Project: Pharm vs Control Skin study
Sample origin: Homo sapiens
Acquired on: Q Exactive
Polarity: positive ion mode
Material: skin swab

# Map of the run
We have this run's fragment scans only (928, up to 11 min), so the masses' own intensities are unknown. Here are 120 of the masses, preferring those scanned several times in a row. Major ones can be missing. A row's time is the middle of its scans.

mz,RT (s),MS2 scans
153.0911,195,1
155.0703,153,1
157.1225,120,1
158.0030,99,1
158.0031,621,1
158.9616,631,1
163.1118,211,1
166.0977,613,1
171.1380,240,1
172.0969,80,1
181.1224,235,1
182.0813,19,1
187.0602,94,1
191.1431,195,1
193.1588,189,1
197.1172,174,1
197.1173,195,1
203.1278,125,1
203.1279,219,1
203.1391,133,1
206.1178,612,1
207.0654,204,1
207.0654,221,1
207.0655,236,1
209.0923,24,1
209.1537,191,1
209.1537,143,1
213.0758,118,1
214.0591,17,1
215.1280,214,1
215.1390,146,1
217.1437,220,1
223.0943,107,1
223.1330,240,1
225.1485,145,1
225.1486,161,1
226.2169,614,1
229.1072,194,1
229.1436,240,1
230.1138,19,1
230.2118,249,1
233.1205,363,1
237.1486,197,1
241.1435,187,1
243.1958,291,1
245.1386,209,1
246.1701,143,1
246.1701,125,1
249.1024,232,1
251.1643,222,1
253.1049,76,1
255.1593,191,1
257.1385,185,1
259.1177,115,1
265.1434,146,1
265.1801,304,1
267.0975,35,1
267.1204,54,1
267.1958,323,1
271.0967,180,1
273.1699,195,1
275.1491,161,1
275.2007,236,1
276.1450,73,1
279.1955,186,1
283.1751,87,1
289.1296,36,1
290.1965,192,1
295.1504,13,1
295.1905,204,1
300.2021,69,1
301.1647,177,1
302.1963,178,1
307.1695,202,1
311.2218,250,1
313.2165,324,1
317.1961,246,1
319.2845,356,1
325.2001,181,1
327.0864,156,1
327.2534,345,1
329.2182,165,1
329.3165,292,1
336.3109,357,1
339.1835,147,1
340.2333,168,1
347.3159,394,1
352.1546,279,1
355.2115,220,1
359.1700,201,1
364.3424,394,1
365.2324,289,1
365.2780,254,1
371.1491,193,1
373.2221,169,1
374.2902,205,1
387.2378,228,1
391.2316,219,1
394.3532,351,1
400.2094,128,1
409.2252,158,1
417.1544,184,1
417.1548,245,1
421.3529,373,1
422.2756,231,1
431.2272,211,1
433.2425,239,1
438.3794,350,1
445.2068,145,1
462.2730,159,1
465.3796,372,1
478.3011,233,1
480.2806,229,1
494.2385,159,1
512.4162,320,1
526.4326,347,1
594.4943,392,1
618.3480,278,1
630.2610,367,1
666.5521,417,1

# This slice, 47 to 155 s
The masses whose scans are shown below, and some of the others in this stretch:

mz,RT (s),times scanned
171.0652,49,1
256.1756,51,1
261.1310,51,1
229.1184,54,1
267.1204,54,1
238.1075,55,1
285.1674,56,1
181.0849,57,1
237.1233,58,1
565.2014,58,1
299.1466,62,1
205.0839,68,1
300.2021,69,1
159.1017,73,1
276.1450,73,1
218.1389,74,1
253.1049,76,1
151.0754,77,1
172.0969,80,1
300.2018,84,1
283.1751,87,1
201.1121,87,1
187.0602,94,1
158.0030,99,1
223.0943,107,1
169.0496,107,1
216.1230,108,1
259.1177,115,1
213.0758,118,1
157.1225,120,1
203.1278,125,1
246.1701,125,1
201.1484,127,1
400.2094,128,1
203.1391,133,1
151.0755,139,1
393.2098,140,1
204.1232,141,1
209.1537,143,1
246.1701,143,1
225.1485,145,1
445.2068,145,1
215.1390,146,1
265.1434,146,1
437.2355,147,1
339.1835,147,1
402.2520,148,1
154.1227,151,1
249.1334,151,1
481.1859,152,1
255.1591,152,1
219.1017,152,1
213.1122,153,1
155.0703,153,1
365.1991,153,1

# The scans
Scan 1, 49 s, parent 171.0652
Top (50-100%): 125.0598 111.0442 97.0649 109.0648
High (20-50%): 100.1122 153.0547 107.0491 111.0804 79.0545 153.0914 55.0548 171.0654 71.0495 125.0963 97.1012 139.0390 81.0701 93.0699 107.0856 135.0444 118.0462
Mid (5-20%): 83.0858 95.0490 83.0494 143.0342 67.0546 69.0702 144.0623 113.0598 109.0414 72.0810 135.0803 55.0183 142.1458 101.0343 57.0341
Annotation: C8H11O4+; most likely C8H10O4 as [M+H]+. No structure assigned.
Structure candidates for C8H10O4 [M+H]+, most likely first: 3,4-dihydroxyphenylglycol, OCC(O)c1ccc(O)c(O)c1 (0.07); 1,6-dihydroxy-2-methylcyclohexa-2,4-dienecarboxylic acid, CC1=CC=CC(O)C1(O)C(=O)O (0.03); not listed (0.90)
Peak assignments: m/z 171.0654 C8H11O4+ (precursor); m/z 153.0547 C8H9O3+; m/z 143.0342 C6H7O4+; m/z 139.0390 C7H7O3+; m/z 135.0444 C8H7O2+; m/z 125.0598 C7H9O2+; m/z 113.0598 C6H9O2+; m/z 111.0442 C6H7O2+; m/z 109.0648 C7H9O+; m/z 107.0491 C7H7O+; m/z 97.0649 C6H9O+; m/z 95.0490 C6H7O+; m/z 93.0699 C7H9+; m/z 83.0858 C6H11+; m/z 83.0494 C5H7O+; m/z 81.0701 C6H9+; m/z 79.0545 C6H7+; m/z 71.0495 C4H7O+; m/z 69.0702 C5H9+; m/z 67.0546 C5H7+; m/z 57.0341 C3H5O+; m/z 55.0548 C4H7+; m/z 55.0183 C3H3O+

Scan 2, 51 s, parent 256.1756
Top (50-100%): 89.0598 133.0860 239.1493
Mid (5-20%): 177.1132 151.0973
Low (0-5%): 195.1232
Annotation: pentaethylene glycol, OCCOCCOCCOCCOCCO; C10H22O6, [M+NH4]+. No standard was run. Class: Organooxygen compounds.
Structure candidates for C10H22O6 [M+NH4]+, most likely first: pentaethylene glycol, OCCOCCOCCOCCOCCO (0.91); not listed (0.09)
Peak assignments: m/z 239.1493 C10H23O6+; m/z 177.1132 C8H17O4+ (piece *CCOCCOCCOCCO); m/z 151.0973 C6H15O4+ (piece *OCCOCCOCCO); m/z 133.0860 C6H13O3+ (piece *CCOCCOCCO); m/z 89.0598 C4H9O2+ (piece *CCOCCO)

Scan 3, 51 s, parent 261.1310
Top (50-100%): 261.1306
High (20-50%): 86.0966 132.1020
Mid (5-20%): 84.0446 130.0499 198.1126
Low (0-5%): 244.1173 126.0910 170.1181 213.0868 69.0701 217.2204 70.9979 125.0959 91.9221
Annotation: Appears at about the same time as scan 2, and together they fit one molecule, C10H22O6, as [M+NH4]+ there and [M+Na]+ here. Going by this scan only: Small ions: 132.1020 C6H14NO2+, 86.0966 C5H12N+, 84.0446 C4H6NO+. Possible markers: 86.0966 (leucine or isoleucine immonium), 84.0446 (glutamate or glutamine fragment).

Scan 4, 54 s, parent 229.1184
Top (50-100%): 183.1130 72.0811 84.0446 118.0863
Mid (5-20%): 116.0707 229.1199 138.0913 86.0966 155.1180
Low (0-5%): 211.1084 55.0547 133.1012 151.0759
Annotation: The ion is C10H17N2O4+. Class: Carboxylic acids and derivatives.
Structure candidates for C10H16N2O4 [M+H]+, most likely first: Pyroglutamylvaline, CC(C)C(NC(=O)C1CCC(=O)N1)C(=O)O (0.29); 3-(3,6-dioxo-5-propan-2-ylpiperazin-2-yl)propanoic acid, CC(C)C1NC(=O)C(CCC(=O)O)NC1=O (0.07); not listed (0.64)
Peak assignments: m/z 229.1199 C10H17N2O4+ (precursor); m/z 183.1130 C9H15N2O2+; m/z 155.1180 C8H15N2O+; m/z 138.0913 C8H12NO+; m/z 118.0863 C5H12NO2+; m/z 116.0707 C5H10NO2+; m/z 86.0966 C5H12N+; m/z 84.0446 C4H6NO+; m/z 72.0811 C4H10N+

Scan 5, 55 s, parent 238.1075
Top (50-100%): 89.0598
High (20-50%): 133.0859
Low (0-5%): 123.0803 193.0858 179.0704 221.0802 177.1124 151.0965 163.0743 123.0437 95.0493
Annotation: The ion is C12H16NO4+.
Peak assignments: m/z 133.0859 C6H13O3+; m/z 89.0598 C4H9O2+

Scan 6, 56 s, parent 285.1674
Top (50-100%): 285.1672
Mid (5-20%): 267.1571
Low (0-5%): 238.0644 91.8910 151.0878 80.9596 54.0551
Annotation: Best ion formula, uncertain: C13H26NaO5+.

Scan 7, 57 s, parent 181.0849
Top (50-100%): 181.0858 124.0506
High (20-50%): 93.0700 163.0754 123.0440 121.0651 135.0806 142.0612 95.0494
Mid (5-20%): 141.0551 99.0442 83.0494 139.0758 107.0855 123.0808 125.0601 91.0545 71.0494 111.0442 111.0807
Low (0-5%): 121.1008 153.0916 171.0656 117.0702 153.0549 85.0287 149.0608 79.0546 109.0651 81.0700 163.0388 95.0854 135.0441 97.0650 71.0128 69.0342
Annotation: Best ion formula, uncertain: C10H13O3+.
Peak assignments: m/z 181.0858 C10H13O3+ (precursor); m/z 163.0754 C10H11O2+; m/z 153.0916 C9H13O2+; m/z 153.0549 C8H9O3+; m/z 149.0608 C9H9O2+; m/z 141.0551 C7H9O3+; m/z 139.0758 C8H11O2+; m/z 135.0806 C9H11O+; m/z 135.0441 C8H7O2+; m/z 125.0601 C7H9O2+; m/z 123.0808 C8H11O+; m/z 123.0440 C7H7O2+; m/z 121.0651 C8H9O+; m/z 117.0702 C9H9+; m/z 111.0807 C7H11O+; m/z 111.0442 C6H7O2+; m/z 109.0651 C7H9O+; m/z 107.0855 C8H11+; m/z 99.0442 C5H7O2+; m/z 97.0650 C6H9O+; m/z 95.0854 C7H11+; m/z 95.0494 C6H7O+; m/z 93.0700 C7H9+; m/z 91.0545 C7H7+; m/z 85.0287 C4H5O2+; m/z 83.0494 C5H7O+; m/z 81.0700 C6H9+; m/z 79.0546 C6H7+; m/z 71.0494 C4H7O+; m/z 71.0128 C3H3O2+; m/z 69.0342 C4H5O+

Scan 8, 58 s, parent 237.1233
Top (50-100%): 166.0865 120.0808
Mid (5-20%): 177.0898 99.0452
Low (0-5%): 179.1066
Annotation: Tentatively Ala-phe, CC(N)C(=O)NC(Cc1ccccc1)C(=O)O or a related isomer (C12H16N2O3, [M+H]+). Class: Carboxylic acids and derivatives.
Peak assignments: m/z 179.1066 C11H15O2+; m/z 166.0865 C9H12NO2+; m/z 120.0808 C8H10N+

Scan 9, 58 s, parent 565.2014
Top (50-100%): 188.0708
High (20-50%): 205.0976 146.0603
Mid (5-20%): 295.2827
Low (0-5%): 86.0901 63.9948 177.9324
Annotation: Ranked ion formulas (unconfirmed): C30H35N2O5P2+ 0.50.

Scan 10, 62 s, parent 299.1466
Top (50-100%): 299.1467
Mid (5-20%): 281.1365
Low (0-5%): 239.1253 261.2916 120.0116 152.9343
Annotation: The ion is C13H24NaO6+.
Peak assignments: m/z 299.1467 C13H24NaO6+ (precursor); m/z 281.1365 C13H22NaO5+; m/z 239.1253 C11H20NaO4+

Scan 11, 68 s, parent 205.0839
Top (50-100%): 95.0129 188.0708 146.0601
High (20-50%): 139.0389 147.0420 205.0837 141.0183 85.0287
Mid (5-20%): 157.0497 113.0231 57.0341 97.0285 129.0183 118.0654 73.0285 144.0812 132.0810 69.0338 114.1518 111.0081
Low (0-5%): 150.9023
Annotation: The ion is C10H14NaO3+. This ion alone may not settle the call.
Peak assignments: m/z 205.0837 C10H14NaO3+ (precursor); m/z 147.0420 C7H8NaO2+; m/z 139.0389 C7H7O3+; m/z 113.0231 C5H5O3+; m/z 111.0081 C5H3O3+; m/z 97.0285 C5H5O2+; m/z 95.0129 C5H3O2+; m/z 85.0287 C4H5O2+; m/z 73.0285 C3H5O2+; m/z 69.0338 C4H5O+; m/z 57.0341 C3H5O+

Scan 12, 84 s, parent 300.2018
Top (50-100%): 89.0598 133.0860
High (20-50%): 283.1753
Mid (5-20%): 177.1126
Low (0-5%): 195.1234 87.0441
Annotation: Hexaethylene glycol, OCCOCCOCCOCCOCCOCCO; C12H26O7, [M+NH4]+. No standard was run.
Structure candidates for C12H26O7 [M+NH4]+, most likely first: Hexaethylene glycol, OCCOCCOCCOCCOCCOCCO (0.95); not listed (0.05)
Peak assignments: m/z 283.1753 C12H27O7+; m/z 133.0860 C6H13O3+ (piece *CCOCCOCCO); m/z 89.0598 C4H9O2+ (piece *CCOCCO)

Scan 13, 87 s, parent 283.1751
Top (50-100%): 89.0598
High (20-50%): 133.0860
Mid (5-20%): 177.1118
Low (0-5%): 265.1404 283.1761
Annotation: Appears at about the same time as scan 12, and together they fit one molecule, C12H26O7, as [M+NH4]+ there and [M+H]+ here. So this ion is probably C12H27O7+.
Peak assignments: m/z 283.1761 C12H27O7+ (precursor); m/z 177.1118 C8H17O4+; m/z 133.0860 C6H13O3+; m/z 89.0598 C4H9O2+

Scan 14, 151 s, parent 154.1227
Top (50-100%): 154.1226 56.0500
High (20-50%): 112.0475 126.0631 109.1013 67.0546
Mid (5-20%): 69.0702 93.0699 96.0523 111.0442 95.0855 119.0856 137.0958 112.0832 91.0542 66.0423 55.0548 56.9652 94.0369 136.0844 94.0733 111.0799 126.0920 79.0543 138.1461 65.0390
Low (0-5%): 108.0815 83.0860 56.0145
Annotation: The ion is C9H16NO+.
Peak assignments: m/z 154.1226 C9H16NO+ (precursor); m/z 137.0958 C9H13O+; m/z 126.0920 C7H12NO+; m/z 119.0856 C9H11+; m/z 111.0799 C7H11O+; m/z 109.1013 C8H13+; m/z 108.0815 C7H10N+; m/z 95.0855 C7H11+; m/z 93.0699 C7H9+; m/z 91.0542 C7H7+; m/z 83.0860 C6H11+; m/z 79.0543 C6H7+; m/z 69.0702 C5H9+; m/z 67.0546 C5H7+; m/z 65.0390 C5H5+; m/z 56.0500 C3H6N+; m/z 55.0548 C4H7+

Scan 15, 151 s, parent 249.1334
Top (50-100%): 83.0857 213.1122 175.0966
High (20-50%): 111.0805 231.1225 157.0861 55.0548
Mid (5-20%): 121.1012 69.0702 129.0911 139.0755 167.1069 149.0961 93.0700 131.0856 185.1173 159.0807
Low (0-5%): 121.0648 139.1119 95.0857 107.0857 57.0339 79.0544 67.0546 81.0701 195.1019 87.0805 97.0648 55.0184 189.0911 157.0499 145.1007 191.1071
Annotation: Tentatively the lipid MG 8:1;O2 (C11H20O6, [M+H]+).
Peak assignments: m/z 231.1225 C11H19O5+; m/z 213.1122 C11H17O4+; m/z 185.1173 C10H17O3+; m/z 175.0966 C8H15O4+; m/z 167.1069 C10H15O2+; m/z 159.0807 C11H11O+; m/z 157.0861 C8H13O3+; m/z 149.0961 C10H13O+; m/z 139.1119 C9H15O+; m/z 139.0755 C8H11O2+; m/z 131.0856 C10H11+; m/z 129.0911 C7H13O2+; m/z 121.1012 C9H13+; m/z 121.0648 C8H9O+; m/z 111.0805 C7H11O+; m/z 107.0857 C8H11+; m/z 95.0857 C7H11+; m/z 93.0700 C7H9+; m/z 83.0857 C6H11+; m/z 69.0702 C5H9+; m/z 57.0339 C3H5O+; m/z 55.0548 C4H7+

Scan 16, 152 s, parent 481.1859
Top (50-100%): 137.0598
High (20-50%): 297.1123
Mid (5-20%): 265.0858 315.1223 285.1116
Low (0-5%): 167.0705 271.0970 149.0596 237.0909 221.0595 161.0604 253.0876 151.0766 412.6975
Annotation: Best ion formula, uncertain: C27H29O8+.
Peak assignments: m/z 315.1223 C18H19O5+; m/z 297.1123 C18H17O4+; m/z 285.1116 C17H17O4+; m/z 265.0858 C17H13O3+; m/z 167.0705 C9H11O3+; m/z 137.0598 C8H9O2+

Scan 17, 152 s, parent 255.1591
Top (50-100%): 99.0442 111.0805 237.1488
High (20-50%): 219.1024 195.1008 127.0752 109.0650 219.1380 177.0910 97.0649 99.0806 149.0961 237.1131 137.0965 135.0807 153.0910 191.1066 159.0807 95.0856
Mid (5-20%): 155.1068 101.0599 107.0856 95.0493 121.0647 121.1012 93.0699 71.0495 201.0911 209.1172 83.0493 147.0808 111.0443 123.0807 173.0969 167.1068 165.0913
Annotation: The ion is C14H23O4+.
Peak assignments: m/z 237.1488 C14H21O3+; m/z 219.1380 C14H19O2+; m/z 209.1172 C12H17O3+; m/z 195.1008 C11H15O3+; m/z 191.1066 C12H15O2+; m/z 177.0910 C11H13O2+; m/z 173.0969 C12H13O+; m/z 167.1068 C10H15O2+; m/z 165.0913 C10H13O2+; m/z 159.0807 C11H11O+; m/z 155.1068 C9H15O2+; m/z 153.0910 C9H13O2+; m/z 149.0961 C10H13O+; m/z 137.0965 C9H13O+; m/z 135.0807 C9H11O+; m/z 127.0752 C7H11O2+; m/z 123.0807 C8H11O+; m/z 121.1012 C9H13+; m/z 121.0647 C8H9O+; m/z 111.0805 C7H11O+; m/z 111.0443 C6H7O2+; m/z 109.0650 C7H9O+; m/z 107.0856 C8H11+; m/z 101.0599 C5H9O2+; m/z 99.0806 C6H11O+; m/z 99.0442 C5H7O2+; m/z 97.0649 C6H9O+; m/z 95.0856 C7H11+; m/z 95.0493 C6H7O+; m/z 93.0699 C7H9+; m/z 83.0493 C5H7O+; m/z 71.0495 C4H7O+

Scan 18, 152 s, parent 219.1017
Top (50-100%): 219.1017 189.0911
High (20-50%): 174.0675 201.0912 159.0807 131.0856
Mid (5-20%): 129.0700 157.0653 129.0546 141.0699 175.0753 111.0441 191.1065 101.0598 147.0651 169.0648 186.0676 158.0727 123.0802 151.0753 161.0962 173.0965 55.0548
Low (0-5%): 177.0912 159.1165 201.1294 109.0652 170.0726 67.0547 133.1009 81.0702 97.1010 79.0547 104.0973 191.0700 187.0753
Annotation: The ion is C13H15O3+.
Peak assignments: m/z 219.1017 C13H15O3+ (precursor); m/z 201.0912 C13H13O2+; m/z 191.1065 C12H15O2+; m/z 189.0911 C12H13O2+; m/z 177.0912 C11H13O2+; m/z 175.0753 C11H11O2+; m/z 174.0675 C11H10O2+•; m/z 173.0965 C12H13O+; m/z 169.0648 C12H9O+; m/z 161.0962 C11H13O+; m/z 159.0807 C11H11O+; m/z 157.0653 C11H9O+; m/z 151.0753 C9H11O2+; m/z 141.0699 C11H9+; m/z 131.0856 C10H11+; m/z 129.0700 C10H9+; m/z 129.0546 C6H9O3+; m/z 123.0802 C8H11O+; m/z 111.0441 C6H7O2+; m/z 101.0598 C5H9O2+; m/z 55.0548 C4H7+

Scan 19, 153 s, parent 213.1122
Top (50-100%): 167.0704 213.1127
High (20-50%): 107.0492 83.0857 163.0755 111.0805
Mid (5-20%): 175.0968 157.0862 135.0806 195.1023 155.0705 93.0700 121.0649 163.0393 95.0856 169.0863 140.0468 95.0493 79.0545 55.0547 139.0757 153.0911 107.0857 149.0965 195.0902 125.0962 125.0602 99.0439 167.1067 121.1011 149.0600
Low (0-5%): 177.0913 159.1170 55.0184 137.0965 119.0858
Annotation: Elutes with scan 15, and the two masses fit one molecule, C11H20O6, as [M+H]+ there and [M+H-2H2O]+ here. So this ion is probably C11H17O4+.
Peak assignments: m/z 213.1127 C11H17O4+ (precursor); m/z 195.1023 C11H15O3+; m/z 177.0913 C11H13O2+; m/z 175.0968 C8H15O4+; m/z 169.0863 C9H13O3+; m/z 167.1067 C10H15O2+; m/z 167.0704 C9H11O3+; m/z 163.0755 C10H11O2+; m/z 157.0862 C8H13O3+; m/z 155.0705 C8H11O3+; m/z 153.0911 C9H13O2+; m/z 149.0965 C10H13O+; m/z 149.0600 C9H9O2+; m/z 140.0468 C7H8O3+•; m/z 139.0757 C8H11O2+; m/z 135.0806 C9H11O+; m/z 125.0962 C8H13O+; m/z 125.0602 C7H9O2+; m/z 121.1011 C9H13+; m/z 121.0649 C8H9O+; m/z 111.0805 C7H11O+; m/z 107.0857 C8H11+; m/z 107.0492 C7H7O+; m/z 99.0439 C5H7O2+; m/z 95.0856 C7H11+; m/z 95.0493 C6H7O+; m/z 93.0700 C7H9+; m/z 83.0857 C6H11+; m/z 79.0545 C6H7+; m/z 55.0547 C4H7+; m/z 55.0184 C3H3O+

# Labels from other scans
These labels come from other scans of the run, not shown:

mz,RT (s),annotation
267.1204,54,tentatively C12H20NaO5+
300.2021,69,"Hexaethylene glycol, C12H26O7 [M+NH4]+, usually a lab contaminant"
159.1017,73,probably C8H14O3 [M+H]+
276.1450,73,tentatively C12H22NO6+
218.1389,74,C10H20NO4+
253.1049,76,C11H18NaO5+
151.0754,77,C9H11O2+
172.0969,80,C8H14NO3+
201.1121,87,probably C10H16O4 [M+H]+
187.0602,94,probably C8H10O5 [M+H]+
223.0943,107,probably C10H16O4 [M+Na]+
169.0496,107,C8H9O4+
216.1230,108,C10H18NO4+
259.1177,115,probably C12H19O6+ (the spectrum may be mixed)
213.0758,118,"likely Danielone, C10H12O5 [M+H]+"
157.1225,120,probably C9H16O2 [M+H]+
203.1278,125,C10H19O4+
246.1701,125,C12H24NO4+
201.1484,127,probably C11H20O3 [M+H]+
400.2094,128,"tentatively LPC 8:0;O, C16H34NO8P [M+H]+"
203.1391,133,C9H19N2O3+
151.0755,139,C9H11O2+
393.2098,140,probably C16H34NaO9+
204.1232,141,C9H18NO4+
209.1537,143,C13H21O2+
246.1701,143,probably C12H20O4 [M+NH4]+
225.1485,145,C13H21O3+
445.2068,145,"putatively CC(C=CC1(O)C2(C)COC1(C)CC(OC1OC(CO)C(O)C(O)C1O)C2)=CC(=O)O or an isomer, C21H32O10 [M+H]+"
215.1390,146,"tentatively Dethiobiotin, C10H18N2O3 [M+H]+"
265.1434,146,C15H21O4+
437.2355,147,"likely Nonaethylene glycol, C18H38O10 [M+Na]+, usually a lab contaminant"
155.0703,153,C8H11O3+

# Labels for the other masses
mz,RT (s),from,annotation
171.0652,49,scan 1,probably C8H10O4 [M+H]+
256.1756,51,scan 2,"pentaethylene glycol, C10H22O6 [M+NH4]+, usually a lab contaminant"
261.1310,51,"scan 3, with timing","probably [M+Na]+ of the molecule that gives 256.1756 (pentaethylene glycol), usually a lab contaminant"
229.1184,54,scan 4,C10H17N2O4+
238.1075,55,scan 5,C12H16NO4+
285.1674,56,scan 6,tentatively C13H26NaO5+
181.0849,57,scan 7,tentatively C10H13O3+
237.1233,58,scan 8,"tentatively Ala-phe or an isomer, C12H16N2O3 [M+H]+"
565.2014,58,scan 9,unassigned
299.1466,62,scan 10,C13H24NaO6+
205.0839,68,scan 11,probably C10H14NaO3+
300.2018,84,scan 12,"Hexaethylene glycol, C12H26O7 [M+NH4]+, usually a lab contaminant"
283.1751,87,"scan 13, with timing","probably [M+H]+ of the molecule that gives 300.2018 (Hexaethylene glycol), usually a lab contaminant"
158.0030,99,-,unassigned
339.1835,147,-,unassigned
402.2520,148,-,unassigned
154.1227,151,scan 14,C9H16NO+
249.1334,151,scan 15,"tentatively MG 8:1;O2, C11H20O6 [M+H]+"
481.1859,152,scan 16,tentatively C27H29O8+
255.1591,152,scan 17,C14H23O4+
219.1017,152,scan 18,C13H15O3+
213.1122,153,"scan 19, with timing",probably [M+H-2H2O]+ of the molecule that gives 249.1334 (tentatively MG 8:1;O2)
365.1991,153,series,"likely a PEG-type polymer or detergent, in a series with steps of C2H4O"

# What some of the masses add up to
- At 51 s, 2 masses probably come from one molecule, pentaethylene glycol (C10H22O6), usually a lab contaminant: 256.1756 [M+NH4]+ and 261.1310 [M+Na]+.
- At 84 s, 2 masses probably come from one molecule, Hexaethylene glycol (C12H26O7), usually a lab contaminant: 300.2018 [M+NH4]+ and 283.1751 [M+H]+.
- At 151 s, 2 masses probably come from one molecule, tentatively MG 8:1;O2 (C11H20O6): 249.1334 [M+H]+ and 213.1122 [M+H-2H2O]+.